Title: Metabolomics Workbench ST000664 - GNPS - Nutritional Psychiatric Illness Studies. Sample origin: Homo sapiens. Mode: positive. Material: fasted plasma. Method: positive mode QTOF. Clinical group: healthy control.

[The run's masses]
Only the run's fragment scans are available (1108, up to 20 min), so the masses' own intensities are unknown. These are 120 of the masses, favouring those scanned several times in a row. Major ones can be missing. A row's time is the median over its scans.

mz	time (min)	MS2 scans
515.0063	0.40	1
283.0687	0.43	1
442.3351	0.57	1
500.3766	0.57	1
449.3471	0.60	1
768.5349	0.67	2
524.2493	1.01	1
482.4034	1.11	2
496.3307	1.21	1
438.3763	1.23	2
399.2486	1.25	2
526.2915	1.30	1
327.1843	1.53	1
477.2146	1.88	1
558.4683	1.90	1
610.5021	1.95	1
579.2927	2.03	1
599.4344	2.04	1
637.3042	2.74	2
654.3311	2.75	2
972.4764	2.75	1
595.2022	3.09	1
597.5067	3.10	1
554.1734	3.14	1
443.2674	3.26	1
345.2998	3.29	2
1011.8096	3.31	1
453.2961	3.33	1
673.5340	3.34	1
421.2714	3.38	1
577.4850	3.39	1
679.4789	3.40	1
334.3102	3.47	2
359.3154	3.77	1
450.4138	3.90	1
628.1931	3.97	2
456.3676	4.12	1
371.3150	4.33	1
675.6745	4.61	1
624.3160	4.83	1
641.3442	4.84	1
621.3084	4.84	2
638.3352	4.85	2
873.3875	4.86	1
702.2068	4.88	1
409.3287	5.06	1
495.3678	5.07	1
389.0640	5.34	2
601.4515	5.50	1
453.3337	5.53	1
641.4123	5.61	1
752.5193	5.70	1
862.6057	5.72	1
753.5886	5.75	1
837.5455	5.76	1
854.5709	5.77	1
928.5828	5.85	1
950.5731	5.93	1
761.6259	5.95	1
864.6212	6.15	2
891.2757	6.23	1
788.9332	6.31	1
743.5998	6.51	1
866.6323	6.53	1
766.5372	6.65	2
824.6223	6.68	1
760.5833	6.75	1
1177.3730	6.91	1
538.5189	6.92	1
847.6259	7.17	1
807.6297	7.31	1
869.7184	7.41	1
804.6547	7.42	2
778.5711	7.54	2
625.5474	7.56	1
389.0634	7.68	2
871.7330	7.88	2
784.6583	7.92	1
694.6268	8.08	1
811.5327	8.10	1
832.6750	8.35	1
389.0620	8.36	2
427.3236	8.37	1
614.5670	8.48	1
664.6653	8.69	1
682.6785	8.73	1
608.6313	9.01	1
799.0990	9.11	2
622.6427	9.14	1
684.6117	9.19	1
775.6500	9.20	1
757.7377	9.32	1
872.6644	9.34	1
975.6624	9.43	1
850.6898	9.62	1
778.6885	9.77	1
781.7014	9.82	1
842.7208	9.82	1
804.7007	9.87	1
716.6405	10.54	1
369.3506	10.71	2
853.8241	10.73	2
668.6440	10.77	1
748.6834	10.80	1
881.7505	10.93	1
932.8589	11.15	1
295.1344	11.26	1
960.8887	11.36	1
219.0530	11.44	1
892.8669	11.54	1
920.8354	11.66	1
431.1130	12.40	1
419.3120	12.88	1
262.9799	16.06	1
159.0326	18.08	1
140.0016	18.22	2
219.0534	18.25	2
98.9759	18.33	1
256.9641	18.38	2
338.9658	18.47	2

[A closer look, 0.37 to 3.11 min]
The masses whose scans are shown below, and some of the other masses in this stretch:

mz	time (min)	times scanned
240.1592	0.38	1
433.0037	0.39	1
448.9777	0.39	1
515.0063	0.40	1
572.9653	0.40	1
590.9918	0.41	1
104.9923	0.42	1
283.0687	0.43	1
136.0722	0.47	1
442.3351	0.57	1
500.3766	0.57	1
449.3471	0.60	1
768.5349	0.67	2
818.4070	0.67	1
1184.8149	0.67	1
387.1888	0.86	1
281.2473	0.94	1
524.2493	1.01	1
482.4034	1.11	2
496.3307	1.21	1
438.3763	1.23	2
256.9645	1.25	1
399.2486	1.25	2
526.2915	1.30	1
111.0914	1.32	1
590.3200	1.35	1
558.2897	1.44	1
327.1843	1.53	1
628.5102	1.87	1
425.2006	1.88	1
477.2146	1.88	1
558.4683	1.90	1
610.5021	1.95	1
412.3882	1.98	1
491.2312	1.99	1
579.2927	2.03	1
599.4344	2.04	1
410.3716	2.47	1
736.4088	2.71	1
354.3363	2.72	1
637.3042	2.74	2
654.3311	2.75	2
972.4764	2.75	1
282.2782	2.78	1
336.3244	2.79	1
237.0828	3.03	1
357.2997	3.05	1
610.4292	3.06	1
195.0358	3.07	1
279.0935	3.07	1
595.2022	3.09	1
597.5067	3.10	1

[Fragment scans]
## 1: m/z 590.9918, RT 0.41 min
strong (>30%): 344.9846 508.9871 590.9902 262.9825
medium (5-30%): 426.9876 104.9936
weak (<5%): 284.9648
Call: Likely inorganic or metal-containing ion. (p = 0.80)

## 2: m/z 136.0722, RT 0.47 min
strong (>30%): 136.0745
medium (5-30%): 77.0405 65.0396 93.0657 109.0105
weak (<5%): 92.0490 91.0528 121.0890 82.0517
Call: Low-mass fragments fit 92.0490 C6H6N+.

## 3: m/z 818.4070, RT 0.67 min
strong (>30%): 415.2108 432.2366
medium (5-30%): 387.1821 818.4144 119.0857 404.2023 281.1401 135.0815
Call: Low-mass fragments fit 135.0815 C9H11O+, 119.0857 C9H11+.

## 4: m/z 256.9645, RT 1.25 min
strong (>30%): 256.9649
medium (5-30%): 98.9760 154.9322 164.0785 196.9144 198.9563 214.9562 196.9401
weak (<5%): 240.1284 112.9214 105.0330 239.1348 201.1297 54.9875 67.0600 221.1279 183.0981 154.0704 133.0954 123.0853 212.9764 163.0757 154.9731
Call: Likely inorganic or metal-containing ion. (p = 0.80)

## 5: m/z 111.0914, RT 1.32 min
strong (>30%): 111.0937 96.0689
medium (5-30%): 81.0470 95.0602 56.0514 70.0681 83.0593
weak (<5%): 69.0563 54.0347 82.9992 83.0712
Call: Low-mass fragments fit 95.0602 C5H7N2+, 54.0347 C3H4N+.

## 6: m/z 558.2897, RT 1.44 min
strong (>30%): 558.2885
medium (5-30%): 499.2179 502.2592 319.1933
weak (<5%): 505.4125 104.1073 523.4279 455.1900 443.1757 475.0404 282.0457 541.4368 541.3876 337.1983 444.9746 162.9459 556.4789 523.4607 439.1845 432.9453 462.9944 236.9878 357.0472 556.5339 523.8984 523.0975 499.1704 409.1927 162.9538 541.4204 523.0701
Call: Precursor loses C3H9N to 499.2179. Low-mass fragments fit 104.1073 C5H14NO+. Commonly read as 104.1073 (choline), though other structures fit.

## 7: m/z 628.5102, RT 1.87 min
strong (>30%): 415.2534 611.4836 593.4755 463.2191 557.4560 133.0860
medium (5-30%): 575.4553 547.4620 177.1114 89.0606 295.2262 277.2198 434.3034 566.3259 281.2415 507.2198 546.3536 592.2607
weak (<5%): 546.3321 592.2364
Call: Precursor loses H2O + NH3 to 593.4755. Low-mass fragments fit 89.0606 C4H9O2+.

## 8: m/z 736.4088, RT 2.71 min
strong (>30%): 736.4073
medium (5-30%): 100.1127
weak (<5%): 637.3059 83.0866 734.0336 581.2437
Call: Formula candidates: C35H62NO15+, score 0.22. Low-mass fragments fit 100.1127 C6H14N+, 83.0866 C6H11+.

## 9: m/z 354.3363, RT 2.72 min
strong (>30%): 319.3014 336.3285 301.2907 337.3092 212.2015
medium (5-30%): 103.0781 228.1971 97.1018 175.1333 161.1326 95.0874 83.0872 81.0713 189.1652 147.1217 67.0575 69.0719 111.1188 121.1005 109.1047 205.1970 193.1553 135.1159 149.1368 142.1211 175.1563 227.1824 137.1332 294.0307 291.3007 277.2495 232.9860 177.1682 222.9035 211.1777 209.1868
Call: Formula candidates: C22H44NO2+, score 0.92. If right, neutral C22H43NO2, [M+H]+. If C22H44NO2+: fragment formulas: 337.3092 C22H41O2+, 336.3285 C22H42NO+, 319.3014 C22H39O+, 301.2907 C22H37+, 228.1971 C13H26NO2+, 212.2015 C13H26NO+, 189.1652 C14H21+, 161.1326 C12H17+, 137.1332 C10H17+, 135.1159 C10H15+, 121.1005 C9H13+, 97.1018 C7H13+. Precursor loses H2O to 336.3285, H2O + NH3 to 319.3014.

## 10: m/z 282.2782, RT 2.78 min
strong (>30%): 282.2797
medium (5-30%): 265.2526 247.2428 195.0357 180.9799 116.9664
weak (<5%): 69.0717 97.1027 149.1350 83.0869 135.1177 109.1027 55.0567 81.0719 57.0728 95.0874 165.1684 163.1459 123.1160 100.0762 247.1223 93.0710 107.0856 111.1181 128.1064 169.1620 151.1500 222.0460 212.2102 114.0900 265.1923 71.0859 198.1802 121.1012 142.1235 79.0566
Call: Ion formula C18H36NO+; adduct and structure open. A better scan would help confirm this.

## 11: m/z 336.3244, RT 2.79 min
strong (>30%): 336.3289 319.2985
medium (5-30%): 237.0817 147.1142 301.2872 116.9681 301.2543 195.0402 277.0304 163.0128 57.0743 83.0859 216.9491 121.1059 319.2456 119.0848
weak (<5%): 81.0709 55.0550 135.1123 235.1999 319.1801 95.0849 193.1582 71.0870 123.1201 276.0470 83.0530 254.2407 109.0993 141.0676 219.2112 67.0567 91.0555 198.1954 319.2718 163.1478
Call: Best ion formula, uncertain: C22H42NO+.

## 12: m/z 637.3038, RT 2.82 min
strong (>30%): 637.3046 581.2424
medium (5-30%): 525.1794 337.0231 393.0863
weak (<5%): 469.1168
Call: Best ion formula, uncertain: C33H51O8P2+. This ion alone may not settle the call. (p = 0.72).
Peak assignments: m/z 637.3046 precursor; m/z 581.2424 C29H43O8P2+ (C4H8 lost); m/z 525.1794 C25H35O8P2+; m/z 469.1168 C21H27O8P2+; m/z 393.0863 C15H23O8P2+; m/z 337.0231 C11H15O8P2+

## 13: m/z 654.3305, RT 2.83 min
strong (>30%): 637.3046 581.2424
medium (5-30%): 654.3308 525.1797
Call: Best ion formula, uncertain: C33H54NO8P2+. (p = 0.51).
Chance of each structure for C33H50O8P2 [M+NH4]+: 0.38 CC(C)(C)c1ccc(OP2(=O)OCC3(CO2)COP(=O)(Oc2ccc(C(C)(C)C)cc2C(C)(C)C)OC3)c(C(C)(C)C)c1; 0.62 other
Peak assignments: m/z 654.3308 precursor; m/z 637.3046 C33H51O8P2+ (NH3 lost); m/z 581.2424 C29H43O8P2+ (C4H11N lost); m/z 525.1797 C25H35O8P2+

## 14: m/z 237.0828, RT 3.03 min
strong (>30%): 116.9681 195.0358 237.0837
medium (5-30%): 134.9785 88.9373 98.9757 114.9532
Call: Likely inorganic or metal-containing ion. (p = 0.93)

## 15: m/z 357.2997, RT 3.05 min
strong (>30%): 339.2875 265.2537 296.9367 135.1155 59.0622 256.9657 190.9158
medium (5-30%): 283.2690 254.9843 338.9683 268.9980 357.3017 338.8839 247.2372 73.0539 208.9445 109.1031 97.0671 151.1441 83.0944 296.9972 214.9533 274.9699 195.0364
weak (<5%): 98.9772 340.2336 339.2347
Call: C21H41O4+; most likely C21H40O4 as [M+H]+. No structure assigned.

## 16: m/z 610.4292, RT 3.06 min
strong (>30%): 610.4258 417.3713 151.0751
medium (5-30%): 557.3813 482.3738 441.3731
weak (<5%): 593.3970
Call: Formula candidates: C34H60NO8+, score 0.57. If C34H60NO8+: fragment formulas: 557.3813 C34H53O6+, 441.3731 C30H49O2+, 417.3713 C28H49O2+, 151.0751 C9H11O2+.

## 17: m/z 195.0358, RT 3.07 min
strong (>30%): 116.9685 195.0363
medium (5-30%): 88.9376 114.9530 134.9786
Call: Likely inorganic or metal-containing ion. (p = 0.80)

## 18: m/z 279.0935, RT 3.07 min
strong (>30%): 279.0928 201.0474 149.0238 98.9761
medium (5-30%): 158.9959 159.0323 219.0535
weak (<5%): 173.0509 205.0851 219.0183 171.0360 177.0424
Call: Triphenylphosphine oxide, O=P(c1ccccc1)(c1ccccc1)c1ccccc1 or a close isomer (C18H15OP, [M+H]+).

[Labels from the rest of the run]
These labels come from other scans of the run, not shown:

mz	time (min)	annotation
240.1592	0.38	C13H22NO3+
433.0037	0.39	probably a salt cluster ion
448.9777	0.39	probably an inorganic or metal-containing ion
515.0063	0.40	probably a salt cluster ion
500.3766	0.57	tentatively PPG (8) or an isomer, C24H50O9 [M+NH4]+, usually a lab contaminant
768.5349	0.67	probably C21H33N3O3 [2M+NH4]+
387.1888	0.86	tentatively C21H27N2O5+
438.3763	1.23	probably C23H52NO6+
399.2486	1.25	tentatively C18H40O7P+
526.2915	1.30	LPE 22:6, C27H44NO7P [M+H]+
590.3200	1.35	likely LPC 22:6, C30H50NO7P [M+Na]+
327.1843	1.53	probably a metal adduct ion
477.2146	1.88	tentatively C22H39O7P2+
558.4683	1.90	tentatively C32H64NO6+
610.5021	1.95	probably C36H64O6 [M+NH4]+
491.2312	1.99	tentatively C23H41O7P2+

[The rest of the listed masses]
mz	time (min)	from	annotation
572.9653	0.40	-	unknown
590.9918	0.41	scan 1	probably an inorganic or metal-containing ion
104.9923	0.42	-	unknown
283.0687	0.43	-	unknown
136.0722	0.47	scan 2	unknown
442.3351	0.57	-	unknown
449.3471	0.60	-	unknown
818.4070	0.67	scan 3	unknown
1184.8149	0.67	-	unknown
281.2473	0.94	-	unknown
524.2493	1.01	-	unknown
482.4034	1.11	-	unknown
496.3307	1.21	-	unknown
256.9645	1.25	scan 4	probably an inorganic or metal-containing ion
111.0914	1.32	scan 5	unknown
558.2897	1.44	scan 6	unknown
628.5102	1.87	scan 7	unknown
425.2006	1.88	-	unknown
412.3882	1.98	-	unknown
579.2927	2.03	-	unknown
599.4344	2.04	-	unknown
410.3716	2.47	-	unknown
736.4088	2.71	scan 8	unknown
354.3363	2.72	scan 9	unknown
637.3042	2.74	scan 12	tentatively C33H51O8P2+
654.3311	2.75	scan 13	tentatively C33H54NO8P2+
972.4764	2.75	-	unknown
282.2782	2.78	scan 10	probably C18H36NO+
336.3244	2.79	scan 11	tentatively C22H42NO+
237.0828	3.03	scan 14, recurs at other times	probably an inorganic or metal-containing ion (perhaps background, or a peak's tail)
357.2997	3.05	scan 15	probably C21H40O4 [M+H]+
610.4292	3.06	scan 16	unknown
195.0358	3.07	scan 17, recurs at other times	probably an inorganic or metal-containing ion (perhaps background, or a peak's tail)
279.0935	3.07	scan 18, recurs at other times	likely Triphenylphosphine oxide or an isomer, C18H15OP [M+H]+, usually a lab contaminant (perhaps background, or a peak's tail)
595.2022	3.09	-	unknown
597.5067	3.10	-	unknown